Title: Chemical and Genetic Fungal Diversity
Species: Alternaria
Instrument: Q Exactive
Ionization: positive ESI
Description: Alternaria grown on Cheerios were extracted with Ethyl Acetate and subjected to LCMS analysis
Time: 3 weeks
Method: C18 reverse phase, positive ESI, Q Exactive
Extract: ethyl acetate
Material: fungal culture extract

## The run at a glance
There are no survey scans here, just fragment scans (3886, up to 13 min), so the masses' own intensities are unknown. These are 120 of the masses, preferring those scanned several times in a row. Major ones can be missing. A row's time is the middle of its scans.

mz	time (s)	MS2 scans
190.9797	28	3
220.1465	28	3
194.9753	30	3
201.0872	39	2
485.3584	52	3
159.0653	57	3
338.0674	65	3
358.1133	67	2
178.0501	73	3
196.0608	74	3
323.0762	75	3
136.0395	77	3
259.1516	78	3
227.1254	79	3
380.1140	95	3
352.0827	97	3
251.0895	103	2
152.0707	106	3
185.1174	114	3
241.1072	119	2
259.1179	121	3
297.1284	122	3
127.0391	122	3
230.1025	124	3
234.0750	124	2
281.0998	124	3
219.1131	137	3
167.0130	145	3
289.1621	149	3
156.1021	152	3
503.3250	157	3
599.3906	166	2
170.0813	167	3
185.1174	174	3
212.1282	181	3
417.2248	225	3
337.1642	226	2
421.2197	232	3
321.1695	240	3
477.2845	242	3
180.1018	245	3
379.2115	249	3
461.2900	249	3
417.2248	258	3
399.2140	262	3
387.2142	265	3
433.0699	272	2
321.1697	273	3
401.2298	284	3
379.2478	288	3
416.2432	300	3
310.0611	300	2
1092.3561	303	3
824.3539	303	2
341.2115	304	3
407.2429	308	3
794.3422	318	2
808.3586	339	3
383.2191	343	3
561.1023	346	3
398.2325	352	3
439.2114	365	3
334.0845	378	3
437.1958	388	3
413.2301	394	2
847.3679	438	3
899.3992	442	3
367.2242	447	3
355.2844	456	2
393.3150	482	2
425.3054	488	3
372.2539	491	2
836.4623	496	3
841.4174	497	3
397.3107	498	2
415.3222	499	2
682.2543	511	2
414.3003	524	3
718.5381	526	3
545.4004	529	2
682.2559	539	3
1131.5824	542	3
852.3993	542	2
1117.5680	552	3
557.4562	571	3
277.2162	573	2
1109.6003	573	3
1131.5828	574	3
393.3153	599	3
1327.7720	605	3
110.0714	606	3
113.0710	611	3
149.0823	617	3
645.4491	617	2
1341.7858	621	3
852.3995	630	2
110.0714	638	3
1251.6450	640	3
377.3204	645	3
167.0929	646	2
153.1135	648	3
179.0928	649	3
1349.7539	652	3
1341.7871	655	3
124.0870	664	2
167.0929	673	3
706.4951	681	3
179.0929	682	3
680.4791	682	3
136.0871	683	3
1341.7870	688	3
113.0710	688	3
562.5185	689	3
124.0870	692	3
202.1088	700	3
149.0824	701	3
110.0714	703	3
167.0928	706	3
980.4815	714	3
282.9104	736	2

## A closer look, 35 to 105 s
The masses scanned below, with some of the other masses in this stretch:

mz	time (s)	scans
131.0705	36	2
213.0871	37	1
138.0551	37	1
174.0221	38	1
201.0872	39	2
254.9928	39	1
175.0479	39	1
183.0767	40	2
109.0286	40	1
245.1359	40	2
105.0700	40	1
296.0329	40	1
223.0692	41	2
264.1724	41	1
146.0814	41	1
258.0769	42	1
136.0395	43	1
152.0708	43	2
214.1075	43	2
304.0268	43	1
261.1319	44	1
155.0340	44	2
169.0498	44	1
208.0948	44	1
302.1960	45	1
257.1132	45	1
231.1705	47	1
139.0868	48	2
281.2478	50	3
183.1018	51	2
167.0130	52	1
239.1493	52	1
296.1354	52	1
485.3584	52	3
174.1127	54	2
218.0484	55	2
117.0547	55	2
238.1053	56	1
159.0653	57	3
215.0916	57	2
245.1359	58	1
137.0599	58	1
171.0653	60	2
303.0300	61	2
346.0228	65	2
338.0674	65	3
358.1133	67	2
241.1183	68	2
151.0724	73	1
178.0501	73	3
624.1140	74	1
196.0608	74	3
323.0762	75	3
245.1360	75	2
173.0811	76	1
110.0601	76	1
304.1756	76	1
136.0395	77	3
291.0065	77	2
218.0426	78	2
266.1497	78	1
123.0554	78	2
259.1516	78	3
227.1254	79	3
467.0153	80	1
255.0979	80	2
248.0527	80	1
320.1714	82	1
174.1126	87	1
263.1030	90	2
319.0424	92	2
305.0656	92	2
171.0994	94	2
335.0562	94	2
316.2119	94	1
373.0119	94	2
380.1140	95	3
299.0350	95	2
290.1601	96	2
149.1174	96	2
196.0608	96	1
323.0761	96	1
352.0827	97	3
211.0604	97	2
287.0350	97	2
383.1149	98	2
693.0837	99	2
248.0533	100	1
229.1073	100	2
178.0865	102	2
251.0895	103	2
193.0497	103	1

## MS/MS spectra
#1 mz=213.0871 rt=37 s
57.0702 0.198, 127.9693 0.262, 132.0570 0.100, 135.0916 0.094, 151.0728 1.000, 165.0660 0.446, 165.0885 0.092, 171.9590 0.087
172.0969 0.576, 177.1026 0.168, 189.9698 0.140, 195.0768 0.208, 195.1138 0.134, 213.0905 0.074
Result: Composition C9H13N2O4+; not identified further. A better scan would help confirm this.

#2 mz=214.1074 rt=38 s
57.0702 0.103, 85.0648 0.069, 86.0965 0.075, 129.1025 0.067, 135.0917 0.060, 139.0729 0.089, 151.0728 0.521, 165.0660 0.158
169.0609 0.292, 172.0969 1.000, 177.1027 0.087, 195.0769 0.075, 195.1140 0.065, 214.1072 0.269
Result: Likely formula C10H15NO4 ([M+H]+, ion C10H16NO4+). (p = 0.85).
Peak assignments:
57.0702 C4H9+
85.0648 C5H9O+
86.0965 C5H12N+
172.0969 C8H14NO3+ (C2H2O lost)
214.1072 precursor

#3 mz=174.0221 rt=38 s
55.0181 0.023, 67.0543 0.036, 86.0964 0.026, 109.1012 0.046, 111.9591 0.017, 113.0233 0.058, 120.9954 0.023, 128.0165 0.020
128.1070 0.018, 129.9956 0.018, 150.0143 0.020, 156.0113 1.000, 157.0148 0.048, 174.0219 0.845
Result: Best ion formula, uncertain: C6H8NO3S+. (p = 0.64).
Peak assignments:
113.0233 C5H5O3+ (CH3NS lost)
156.0113 C6H6NO2S+ (H2O lost)
174.0219 precursor

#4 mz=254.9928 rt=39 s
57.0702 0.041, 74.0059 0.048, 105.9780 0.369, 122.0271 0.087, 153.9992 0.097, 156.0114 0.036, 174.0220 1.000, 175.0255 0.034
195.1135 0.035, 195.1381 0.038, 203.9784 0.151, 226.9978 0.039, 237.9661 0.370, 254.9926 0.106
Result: Likely formula C6H10N2O3S3 ([M+H]+, ion C6H11N2O3S3+). (p = 0.74).
Ranked candidates for C6H10N2O3S3 [M+H]+:
NC1CSSSCC(C(=O)O)NC1=O (in silico) 0.11
something else 0.89
Peak assignments:
57.0702 C4H9+
74.0059 C2H4NS+
105.9780 C2H4NS2+
122.0271 C3H8NO2S+
153.9992 C3H8NO2S2+
174.0220 C6H8NO3S+ (H3NS2 lost)
203.9784 C6H6NO3S2+
237.9661 C6H8NO3S3+ (NH3 lost)
254.9926 precursor

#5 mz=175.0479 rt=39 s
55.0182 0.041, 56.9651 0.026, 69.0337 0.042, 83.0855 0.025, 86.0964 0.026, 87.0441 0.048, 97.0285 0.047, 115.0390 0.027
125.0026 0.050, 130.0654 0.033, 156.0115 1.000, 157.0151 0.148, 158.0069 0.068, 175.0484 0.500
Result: Composition C7H8N2NaO2+; not identified further. Another ion of the same compound would help confirm this.

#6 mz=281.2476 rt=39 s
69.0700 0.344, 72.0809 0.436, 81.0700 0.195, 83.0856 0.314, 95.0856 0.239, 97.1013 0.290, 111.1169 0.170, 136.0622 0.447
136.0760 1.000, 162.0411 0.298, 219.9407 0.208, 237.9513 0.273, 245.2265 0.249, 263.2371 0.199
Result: Composition C18H33O2+; not identified further.

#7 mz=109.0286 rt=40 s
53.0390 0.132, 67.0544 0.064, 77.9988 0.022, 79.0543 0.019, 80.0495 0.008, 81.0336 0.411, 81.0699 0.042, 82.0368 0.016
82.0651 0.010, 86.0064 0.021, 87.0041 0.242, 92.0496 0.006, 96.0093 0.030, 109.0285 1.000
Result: [M+H-H2O]+ of C6H6O3; a weak lead is 5-Hydroxymethyl-2-furancarboxaldehyde, O=Cc1ccc(CO)o1 or something close to it. (p = 0.55).
Ranked candidates:
5-Hydroxymethyl-2-furancarboxaldehyde, O=Cc1ccc(CO)o1 as [M+H-H2O]+ 0.27
1,4-benzoquinone, O=C1C=CC(=O)C=C1 as [M+H]+ 0.04
something else 0.69
Peak assignments:
53.0390 C4H5+ (C2O2 lost)
81.0336 C5H5O+ (CO lost)
109.0285 precursor

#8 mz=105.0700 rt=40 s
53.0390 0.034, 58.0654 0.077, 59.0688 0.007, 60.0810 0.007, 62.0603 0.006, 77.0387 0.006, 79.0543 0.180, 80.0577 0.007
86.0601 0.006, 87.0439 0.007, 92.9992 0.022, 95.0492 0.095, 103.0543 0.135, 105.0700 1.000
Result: Composition C8H9+; not identified further.

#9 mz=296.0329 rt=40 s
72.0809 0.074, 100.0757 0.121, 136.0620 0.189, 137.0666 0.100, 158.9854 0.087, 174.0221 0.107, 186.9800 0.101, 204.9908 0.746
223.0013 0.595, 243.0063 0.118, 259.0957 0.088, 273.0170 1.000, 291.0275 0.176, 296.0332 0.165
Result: Low-mass fragments fit 72.0809 C4H10N+. No formula scored well. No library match.

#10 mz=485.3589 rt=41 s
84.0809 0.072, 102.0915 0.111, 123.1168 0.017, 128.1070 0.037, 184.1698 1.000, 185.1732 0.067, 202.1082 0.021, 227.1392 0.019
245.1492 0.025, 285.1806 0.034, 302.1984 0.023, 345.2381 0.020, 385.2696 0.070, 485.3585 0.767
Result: Best ion formula, uncertain: C26H49N2O6+. (p = 0.50).
Ranked candidates for C26H48N2O6 [M+H]+:
CC1(C)CC(O)CC(C)(C)N1CCOC(=O)CCC(=O)OCCN1C(C)(C)CC(O)CC1(C)C (in silico) 0.16
something else 0.84
Peak assignments:
84.0809 C5H10N+
102.0915 C5H12NO+
184.1698 C11H22NO+
385.2696 C20H37N2O5+
485.3585 precursor

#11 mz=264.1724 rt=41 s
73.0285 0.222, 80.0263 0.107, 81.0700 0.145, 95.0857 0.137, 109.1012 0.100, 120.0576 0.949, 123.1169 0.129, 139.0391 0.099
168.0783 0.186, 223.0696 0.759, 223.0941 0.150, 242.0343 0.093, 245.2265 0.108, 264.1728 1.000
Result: Low-mass fragments fit 123.1169 C9H15+, 109.1012 C8H13+, 95.0857 C7H11+, 81.0700 C6H9+, 73.0285 C3H5O2+. No formula scored well. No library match.

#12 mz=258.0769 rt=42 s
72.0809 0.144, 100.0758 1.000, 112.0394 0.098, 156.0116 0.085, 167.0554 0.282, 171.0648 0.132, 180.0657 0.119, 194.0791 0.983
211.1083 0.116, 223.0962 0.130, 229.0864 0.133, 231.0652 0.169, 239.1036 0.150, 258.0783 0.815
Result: Best ion formula, uncertain: C9H17NNaO4S+. (p = 0.62).
Peak assignments:
72.0809 C4H10N+
100.0758 C5H10NO+
112.0394 C5H6NO2+
156.0116 C6H6NO2S+
171.0648 C8H11O4+
194.0791 C8H13NNaO3+ (CH4OS lost)
258.0783 precursor

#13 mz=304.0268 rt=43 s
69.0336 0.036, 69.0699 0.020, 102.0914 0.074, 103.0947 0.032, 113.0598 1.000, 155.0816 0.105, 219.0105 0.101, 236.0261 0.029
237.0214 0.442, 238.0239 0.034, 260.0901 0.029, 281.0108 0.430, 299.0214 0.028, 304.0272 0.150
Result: Low-mass fragments fit 102.0914 C5H12NO+. No formula scored well. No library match.

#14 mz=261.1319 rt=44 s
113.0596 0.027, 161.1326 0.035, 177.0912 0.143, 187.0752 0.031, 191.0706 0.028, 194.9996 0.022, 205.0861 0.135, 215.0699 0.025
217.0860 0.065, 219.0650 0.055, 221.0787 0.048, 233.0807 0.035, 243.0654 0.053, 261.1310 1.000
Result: Low-mass fragments fit 161.1326 C12H17+, 113.0596 C6H9O2+. No formula scored well. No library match.

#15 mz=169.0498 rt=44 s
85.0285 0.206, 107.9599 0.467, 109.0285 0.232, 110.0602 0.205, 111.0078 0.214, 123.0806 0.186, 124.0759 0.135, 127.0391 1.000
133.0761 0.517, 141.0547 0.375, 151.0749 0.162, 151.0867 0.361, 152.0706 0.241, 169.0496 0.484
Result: Likely formula C8H8O4 ([M+H]+, ion C8H9O4+).

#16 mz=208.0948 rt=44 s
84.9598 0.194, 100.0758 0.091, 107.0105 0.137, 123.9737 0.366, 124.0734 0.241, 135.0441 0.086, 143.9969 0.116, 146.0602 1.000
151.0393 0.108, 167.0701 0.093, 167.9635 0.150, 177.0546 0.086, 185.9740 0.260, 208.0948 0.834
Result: Best ion formula, uncertain: C9H15NNaO3+. Another ion of the same compound would help confirm this.

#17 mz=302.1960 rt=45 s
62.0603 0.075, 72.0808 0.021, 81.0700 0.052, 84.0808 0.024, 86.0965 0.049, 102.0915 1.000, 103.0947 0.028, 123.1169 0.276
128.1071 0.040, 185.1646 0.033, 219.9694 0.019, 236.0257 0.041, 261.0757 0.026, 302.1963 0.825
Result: [M+H]+ of C15H27NO5; best candidate, uncertain: CC1(C)CC(OC(=O)CCC(=O)O)CC(C)(C)N1CCO. (p = 0.64).
Ranked candidates for C15H27NO5 [M+H]+:
CC1(C)CC(OC(=O)CCC(=O)O)CC(C)(C)N1CCO 0.64
CC1(C)CC(O)CC(C)(C)N1CCOC(=O)CCC(=O)O 0.05
CCON1C(C)(C)CC(OC(=O)CCC(=O)O)CC1(C)C 0.04
CC(O)N1C(C)(C)CC(OC(=O)CCC(=O)O)CC1(C)C 0.03
something else 0.24
Peak assignments:
62.0603 C2H8NO+
81.0700 C6H9+
86.0965 C5H12N+
102.0915 C5H12NO+
123.1169 C9H15+
128.1071 C7H14NO+
302.1963 precursor

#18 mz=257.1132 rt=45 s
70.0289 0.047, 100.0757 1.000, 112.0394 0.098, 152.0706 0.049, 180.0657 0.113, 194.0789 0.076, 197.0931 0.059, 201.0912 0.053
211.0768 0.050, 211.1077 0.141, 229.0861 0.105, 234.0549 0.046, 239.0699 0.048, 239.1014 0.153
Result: Likely formula C11H16N2O5 ([M+H]+, ion C11H17N2O5+). (p = 0.73).
Ranked candidates for C11H16N2O5 [M+H]+:
CC(=O)NC(CC(=O)O)C(=O)N1CCCC1C=O (in silico) 0.10
something else 0.90
Peak assignments:
70.0289 C3H4NO+
100.0757 C5H10NO+
112.0394 C5H6NO2+
152.0706 C8H10NO2+
180.0657 C9H10NO3+ (C2H7NO2 lost)
197.0931 C9H13N2O3+ (C2H4O2 lost)
211.1077 C10H15N2O3+ (CH2O2 lost)

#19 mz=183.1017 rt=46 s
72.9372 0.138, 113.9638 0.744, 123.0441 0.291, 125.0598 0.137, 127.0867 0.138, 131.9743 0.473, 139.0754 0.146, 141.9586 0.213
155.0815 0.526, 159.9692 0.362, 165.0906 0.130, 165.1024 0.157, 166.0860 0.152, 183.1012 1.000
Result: Likely formula C10H14O3 ([M+H]+, ion C10H15O3+). Much of the strong signal is not assigned to this ion.

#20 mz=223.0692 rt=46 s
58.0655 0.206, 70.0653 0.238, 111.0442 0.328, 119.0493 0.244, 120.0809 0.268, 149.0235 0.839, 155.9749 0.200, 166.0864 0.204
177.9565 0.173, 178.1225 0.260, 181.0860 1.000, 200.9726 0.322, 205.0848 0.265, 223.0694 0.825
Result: Composition C8H12N2NaO4+; not identified further. Another ion of the same compound would help confirm this.

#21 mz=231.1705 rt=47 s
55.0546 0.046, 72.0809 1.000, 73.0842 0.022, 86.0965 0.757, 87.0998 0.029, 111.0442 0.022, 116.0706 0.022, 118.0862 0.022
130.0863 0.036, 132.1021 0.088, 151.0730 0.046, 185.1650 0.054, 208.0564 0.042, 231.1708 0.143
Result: Likely formula C11H22N2O3 ([M+H]+, ion C11H23N2O3+). (p = 0.99). Likely class: Carboxylic acids and derivatives.
Ranked candidates for C11H22N2O3 [M+H]+:
Valylleucine, CC(C)CC(NC(=O)C(N)C(C)C)C(=O)O 0.14
ValylIsoleucine, CCC(C)C(NC(=O)C(N)C(C)C)C(=O)O 0.06
something else 0.80
Peak assignments:
55.0546 C4H7+
72.0809 C4H10N+
86.0965 C5H12N+
132.1021 C6H14NO2+ (C5H9NO lost)
185.1650 C10H21N2O+ (CH2O2 lost)
231.1708 precursor

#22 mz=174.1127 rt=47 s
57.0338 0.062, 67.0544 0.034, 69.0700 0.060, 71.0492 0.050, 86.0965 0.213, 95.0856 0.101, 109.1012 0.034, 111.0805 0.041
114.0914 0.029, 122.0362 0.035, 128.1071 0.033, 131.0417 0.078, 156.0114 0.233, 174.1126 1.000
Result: Likely formula C8H15NO3 ([M+H]+, ion C8H16NO3+). (p = 0.77).
Peak assignments:
57.0338 C3H5O+
67.0544 C5H7+
69.0700 C5H9+
71.0492 C4H7O+
86.0965 C5H12N+ (C3H4O3 lost)
95.0856 C7H11+ (CH5NO3 lost)
111.0805 C7H11O+ (CH5NO2 lost)
114.0914 C6H12NO+ (C2H4O2 lost)
128.1071 C7H14NO+ (CH2O2 lost)
174.1126 precursor

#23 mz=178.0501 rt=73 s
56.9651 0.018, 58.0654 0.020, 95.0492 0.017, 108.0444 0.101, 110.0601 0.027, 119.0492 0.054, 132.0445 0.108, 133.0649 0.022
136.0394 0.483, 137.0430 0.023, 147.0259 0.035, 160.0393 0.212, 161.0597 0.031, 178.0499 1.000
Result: Level 3: related to the [M+H]+ ion of N-Acetyl Mesalazine, CC(=O)Nc1ccc(O)c(C(=O)O)c1, with -H2O (-18.0106 Da). Ion formula C9H8NO3+. The link is tentative.
Peak assignments:
108.0444 C6H6NO+ (C3H2O2 lost)
132.0445 C8H6NO+ (CH2O2 lost)
136.0394 C7H6NO2+ (C2H2O lost)
160.0393 C9H6NO2+ (H2O lost)
178.0499 precursor

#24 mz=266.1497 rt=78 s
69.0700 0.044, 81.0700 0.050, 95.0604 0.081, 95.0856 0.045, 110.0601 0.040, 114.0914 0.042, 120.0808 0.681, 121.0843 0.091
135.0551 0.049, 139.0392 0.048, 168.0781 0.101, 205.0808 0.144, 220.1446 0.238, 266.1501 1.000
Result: Level 4: C13H19N3O3 | [M+H]+.
Peak assignments:
69.0700 C5H9+
81.0700 C6H9+
95.0604 C5H7N2+
95.0856 C7H11+
110.0601 C6H8NO+
114.0914 C6H12NO+
120.0808 C8H10N+
135.0551 C7H7N2O+
139.0392 C7H7O3+
168.0781 C9H12O3+•
220.1446 C12H18N3O+ (CH2O2 lost)
266.1501 precursor

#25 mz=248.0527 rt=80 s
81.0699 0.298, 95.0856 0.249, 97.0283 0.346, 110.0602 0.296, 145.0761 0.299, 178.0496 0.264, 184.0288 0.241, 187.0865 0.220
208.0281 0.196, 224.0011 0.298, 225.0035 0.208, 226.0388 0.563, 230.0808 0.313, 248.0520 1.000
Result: Low-mass fragments fit 110.0602 C6H8NO+, 97.0283 C5H5O2+, 81.0699 C6H9+. No formula scored well. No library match.

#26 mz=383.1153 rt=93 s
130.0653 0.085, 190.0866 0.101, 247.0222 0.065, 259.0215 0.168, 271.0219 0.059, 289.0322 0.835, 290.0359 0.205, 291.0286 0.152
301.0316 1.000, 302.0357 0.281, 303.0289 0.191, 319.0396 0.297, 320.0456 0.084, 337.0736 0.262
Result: Mass differences fit C2H6O to 337.0736. Low-mass fragments fit 130.0653 C9H8N+. No formula scored well. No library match.

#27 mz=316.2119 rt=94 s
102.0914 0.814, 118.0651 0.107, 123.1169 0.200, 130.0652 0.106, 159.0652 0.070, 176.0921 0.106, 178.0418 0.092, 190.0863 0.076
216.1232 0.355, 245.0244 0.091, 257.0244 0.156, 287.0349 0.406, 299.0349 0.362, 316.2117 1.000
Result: [M+H]+ of C16H29NO5; a weak lead is COC(=O)CCC(=O)OCCN1C(C)(C)CC(O)CC1(C)C or something close to it. (p = 0.51).
Ranked candidates for C16H29NO5 [M+H]+:
COC(=O)CCC(=O)OCCN1C(C)(C)CC(O)CC1(C)C 0.12
C=C(CC(=O)OC)OOCCN1C(C)(C)CC(O)CC1(C)C 0.03
something else 0.85
Peak assignments:
102.0914 C5H12NO+
118.0651 C8H8N+
123.1169 C9H15+
130.0652 C9H8N+
159.0652 C7H11O4+
176.0921 C7H14NO4+
216.1232 C10H18NO4+
316.2117 precursor

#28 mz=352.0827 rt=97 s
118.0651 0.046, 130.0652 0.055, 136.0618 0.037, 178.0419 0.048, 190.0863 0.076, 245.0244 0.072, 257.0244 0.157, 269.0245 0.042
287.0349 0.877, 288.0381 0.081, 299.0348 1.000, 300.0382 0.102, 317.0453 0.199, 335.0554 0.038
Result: [M+NH4]+ of C13H16Cl2N2O4; best candidate, uncertain: CC(=O)Nc1ccc(C(O)C(CO)NC(=O)C(Cl)Cl)cc1. (p = 0.67). Likely class: Benzene and substituted derivatives.
Ranked candidates for C13H16Cl2N2O4 [M+NH4]+:
CC(=O)Nc1ccc(C(O)C(CO)NC(=O)C(Cl)Cl)cc1 0.67
CC(=O)Nc1cccc(C(O)C(CO)NC(=O)C(Cl)Cl)c1 (in silico) 0.03
something else 0.30
Peak assignments:
118.0651 C8H8N+
130.0652 C9H8N+
178.0419 C10H9ClN+
190.0863 C11H12NO2+
245.0244 C10H11Cl2N2O+
257.0244 C11H11Cl2N2O+
269.0245 C12H11Cl2N2O+
287.0349 C12H13Cl2N2O2+
299.0348 C13H13Cl2N2O2+ (2 H2O + NH3 lost)
317.0453 C13H15Cl2N2O3+ (H2O + NH3 lost)

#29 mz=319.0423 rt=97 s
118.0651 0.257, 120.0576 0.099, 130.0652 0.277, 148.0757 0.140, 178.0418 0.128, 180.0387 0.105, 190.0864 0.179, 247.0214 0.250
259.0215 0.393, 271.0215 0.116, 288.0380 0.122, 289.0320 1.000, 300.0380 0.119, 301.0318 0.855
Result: Best ion formula, uncertain: C13H15Cl2N2O3+. What was isolated is the M+2 isotope of that ion.

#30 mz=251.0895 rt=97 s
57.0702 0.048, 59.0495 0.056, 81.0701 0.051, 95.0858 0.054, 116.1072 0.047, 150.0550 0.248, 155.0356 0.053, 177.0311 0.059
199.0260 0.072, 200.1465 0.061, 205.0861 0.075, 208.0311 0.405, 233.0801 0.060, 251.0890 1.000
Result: Best ion formula, uncertain: C11H16NaO5+. Another ion of the same compound would help confirm this.

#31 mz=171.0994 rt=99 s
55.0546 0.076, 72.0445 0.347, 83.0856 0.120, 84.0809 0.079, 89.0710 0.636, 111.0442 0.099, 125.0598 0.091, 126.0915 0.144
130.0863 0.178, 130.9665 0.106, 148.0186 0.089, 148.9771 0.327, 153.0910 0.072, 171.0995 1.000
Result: Low-mass fragments fit 130.0863 C6H12NO2+, 126.0915 C7H12NO+, 125.0598 C7H9O2+, 111.0442 C6H7O2+. No formula scored well. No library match.

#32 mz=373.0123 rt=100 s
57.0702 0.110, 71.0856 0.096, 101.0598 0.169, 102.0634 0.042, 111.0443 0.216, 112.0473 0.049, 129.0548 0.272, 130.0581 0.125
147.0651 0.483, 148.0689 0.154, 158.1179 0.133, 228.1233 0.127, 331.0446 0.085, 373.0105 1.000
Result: Comes out with scan 28, and the two masses fit one molecule, C13H16Cl2N2O4, as [M+NH4]+ there and [M+K]+ here. The ion is then C13H16Cl2KN2O4+.
Peak assignments:
57.0702 C4H9+
71.0856 C5H11+
101.0598 C5H9O2+
111.0443 C6H7O2+
129.0548 C6H9O3+
147.0651 C6H11O4+
158.1179 C8H16NO2+
373.0105 precursor

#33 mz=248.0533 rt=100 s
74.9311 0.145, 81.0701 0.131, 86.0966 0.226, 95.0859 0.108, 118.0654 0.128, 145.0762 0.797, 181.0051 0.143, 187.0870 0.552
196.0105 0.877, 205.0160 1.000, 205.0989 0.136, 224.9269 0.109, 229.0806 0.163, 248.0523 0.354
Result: Composition C10H11NNaO5+; not identified further. Another ion of the same compound would help confirm this. Much of the strong signal is not assigned to this ion.

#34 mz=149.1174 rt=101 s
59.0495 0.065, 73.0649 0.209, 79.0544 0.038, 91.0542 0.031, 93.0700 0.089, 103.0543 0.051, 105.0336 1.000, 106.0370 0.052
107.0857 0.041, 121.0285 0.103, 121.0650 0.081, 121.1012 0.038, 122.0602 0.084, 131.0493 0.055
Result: Likely formula C7H16O3 ([M+H]+, ion C7H17O3+).

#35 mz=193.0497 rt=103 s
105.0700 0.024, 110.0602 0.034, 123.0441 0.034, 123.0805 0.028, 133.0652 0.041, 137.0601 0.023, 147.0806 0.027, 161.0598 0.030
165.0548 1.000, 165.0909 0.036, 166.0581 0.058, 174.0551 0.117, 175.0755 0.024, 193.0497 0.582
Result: Composition C10H9O4+; not identified further. (p = 1.00).
Peak assignments:
165.0548 C9H9O3+ (CO lost)
193.0497 precursor

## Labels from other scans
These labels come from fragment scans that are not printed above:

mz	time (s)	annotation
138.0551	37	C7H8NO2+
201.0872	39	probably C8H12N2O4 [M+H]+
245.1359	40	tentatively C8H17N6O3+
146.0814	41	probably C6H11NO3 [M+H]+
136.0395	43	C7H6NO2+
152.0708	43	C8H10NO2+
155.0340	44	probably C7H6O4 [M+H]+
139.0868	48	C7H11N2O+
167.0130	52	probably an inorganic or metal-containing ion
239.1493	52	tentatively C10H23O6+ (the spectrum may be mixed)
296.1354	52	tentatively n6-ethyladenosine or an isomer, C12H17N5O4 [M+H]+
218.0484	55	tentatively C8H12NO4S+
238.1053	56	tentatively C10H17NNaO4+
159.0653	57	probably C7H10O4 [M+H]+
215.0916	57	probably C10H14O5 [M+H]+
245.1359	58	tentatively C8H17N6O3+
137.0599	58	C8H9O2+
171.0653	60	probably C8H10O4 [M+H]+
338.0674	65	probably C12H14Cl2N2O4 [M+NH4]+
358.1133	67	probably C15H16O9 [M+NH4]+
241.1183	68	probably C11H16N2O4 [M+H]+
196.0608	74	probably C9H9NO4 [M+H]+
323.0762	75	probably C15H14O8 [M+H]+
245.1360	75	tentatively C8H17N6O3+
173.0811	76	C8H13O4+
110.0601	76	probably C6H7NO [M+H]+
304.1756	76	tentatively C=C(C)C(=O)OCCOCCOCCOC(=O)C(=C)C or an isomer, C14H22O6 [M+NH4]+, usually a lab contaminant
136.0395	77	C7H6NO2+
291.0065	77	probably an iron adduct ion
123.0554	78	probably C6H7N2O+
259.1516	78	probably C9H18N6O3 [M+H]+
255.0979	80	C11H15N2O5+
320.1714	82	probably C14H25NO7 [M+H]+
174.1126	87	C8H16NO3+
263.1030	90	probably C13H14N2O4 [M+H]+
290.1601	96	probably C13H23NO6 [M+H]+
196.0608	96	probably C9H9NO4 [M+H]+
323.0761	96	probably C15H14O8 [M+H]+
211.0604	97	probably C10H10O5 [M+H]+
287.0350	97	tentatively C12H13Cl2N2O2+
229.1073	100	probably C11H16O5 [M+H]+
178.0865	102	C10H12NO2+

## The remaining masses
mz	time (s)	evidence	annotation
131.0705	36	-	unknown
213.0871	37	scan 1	probably C9H13N2O4+
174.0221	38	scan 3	tentatively C6H8NO3S+
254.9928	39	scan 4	probably C6H10N2O3S3 [M+H]+
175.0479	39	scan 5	probably C7H8N2NaO2+
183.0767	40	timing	probably [M+H-H2O]+ of the molecule that gives 201.0872 (C8H12N2O4)
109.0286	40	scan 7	tentatively 5-Hydroxymethyl-2-furancarboxaldehyde or an isomer, C6H6O3 [M+H-H2O]+
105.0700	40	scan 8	probably C8H9+
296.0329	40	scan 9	unknown
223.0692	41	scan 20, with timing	probably [M+Na]+ of the molecule that gives 201.0872 (C8H12N2O4)
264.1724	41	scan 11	unknown
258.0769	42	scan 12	tentatively C9H17NNaO4S+
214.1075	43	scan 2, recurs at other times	probably C10H15NO4 [M+H]+ (perhaps background, or a peak's tail)
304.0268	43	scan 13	unknown
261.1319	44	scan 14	unknown
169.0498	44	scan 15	probably C8H8O4 [M+H]+
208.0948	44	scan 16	tentatively C9H15NNaO3+
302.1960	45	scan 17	tentatively CC1(C)CC(OC(=O)CCC(=O)O)CC(C)(C)N1CCO, C15H27NO5 [M+H]+, usually a lab contaminant
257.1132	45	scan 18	probably C11H16N2O5 [M+H]+
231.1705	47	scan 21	probably C11H22N2O3 [M+H]+
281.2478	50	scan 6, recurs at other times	probably C18H33O2+ (perhaps background, or a peak's tail)
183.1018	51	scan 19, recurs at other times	probably C10H14O3 [M+H]+ (the spectrum may be mixed) (perhaps background, or a peak's tail)
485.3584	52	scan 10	tentatively C26H49N2O6+
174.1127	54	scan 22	probably C8H15NO3 [M+H]+
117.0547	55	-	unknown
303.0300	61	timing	probably [M+H-H2O]+ of the molecule that gives 338.0674 (C12H14Cl2N2O4)
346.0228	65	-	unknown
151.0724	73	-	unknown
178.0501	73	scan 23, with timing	probably [M+H-H2O]+ of the molecule that gives 196.0608 (C9H9NO4)
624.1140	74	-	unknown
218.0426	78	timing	probably [M+Na]+ of the molecule that gives 196.0608 (C9H9NO4)
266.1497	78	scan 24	probably C13H19N3O3 [M+H]+
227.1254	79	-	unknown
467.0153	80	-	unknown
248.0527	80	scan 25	unknown
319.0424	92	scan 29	perhaps an isotope peak of C13H15Cl2N2O3+
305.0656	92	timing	probably [M+H-H2O]+ of the molecule that gives 323.0761 (C15H14O8)
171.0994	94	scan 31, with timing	probably [M+Na]+ of the molecule that gives 149.1174 (C7H16O3)
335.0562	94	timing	probably [M+H]+ of the molecule that gives 352.0827 (tentatively CC(=O)Nc1ccc(C(O)C(CO)NC(=O)C(Cl)Cl)cc1)
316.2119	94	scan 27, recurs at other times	tentatively COC(=O)CCC(=O)OCCN1C(C)(C)CC(O)CC1(C)C or an isomer, C16H29NO5 [M+H]+, usually a lab contaminant (perhaps background, or a peak's tail)
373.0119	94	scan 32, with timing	probably [M+K]+ of the molecule that gives 352.0827 (tentatively CC(=O)Nc1ccc(C(O)C(CO)NC(=O)C(Cl)Cl)cc1)
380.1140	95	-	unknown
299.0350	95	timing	probably [M+H-2H2O]+ of the molecule that gives 352.0827 (tentatively CC(=O)Nc1ccc(C(O)C(CO)NC(=O)C(Cl)Cl)cc1)
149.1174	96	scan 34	probably C7H16O3 [M+H]+
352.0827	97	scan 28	tentatively CC(=O)Nc1ccc(C(O)C(CO)NC(=O)C(Cl)Cl)cc1, C13H16Cl2N2O4 [M+NH4]+
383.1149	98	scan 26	unknown
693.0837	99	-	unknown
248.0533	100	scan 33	probably C10H11NNaO5+ (the spectrum may be mixed)
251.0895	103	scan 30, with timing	probably [M+Na]+ of the molecule that gives 229.1073 (C11H16O5)
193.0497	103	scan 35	C10H9O4+

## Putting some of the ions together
- At 39 s, 3 masses probably come from one molecule, C8H12N2O4: 201.0872 [M+H]+, 223.0692 [M+Na]+ and 183.0767 [M+H-H2O]+.
- At 65 s, 2 masses probably come from one molecule, C12H14Cl2N2O4: 338.0674 [M+NH4]+ and 303.0300 [M+H-H2O]+.
- At 74 s, 3 masses probably come from one molecule, C9H9NO4: 196.0608 [M+H]+, 218.0426 [M+Na]+ and 178.0501 [M+H-H2O]+.
- At 96 s, 2 masses probably come from one molecule, C7H16O3: 149.1174 [M+H]+ and 171.0994 [M+Na]+.
- At 96 s, 2 masses probably come from one molecule, C15H14O8: 323.0761 [M+H]+ and 305.0656 [M+H-H2O]+.
- At 97 s, 4 masses probably come from one molecule, tentatively CC(=O)Nc1ccc(C(O)C(CO)NC(=O)C(Cl)Cl)cc1 (C13H16Cl2N2O4): 352.0827 [M+NH4]+, 335.0562 [M+H]+, 373.0119 [M+K]+ and 299.0350 [M+H-2H2O]+.
- At 100 s, 2 masses probably come from one molecule, C11H16O5: 229.1073 [M+H]+ and 251.0895 [M+Na]+.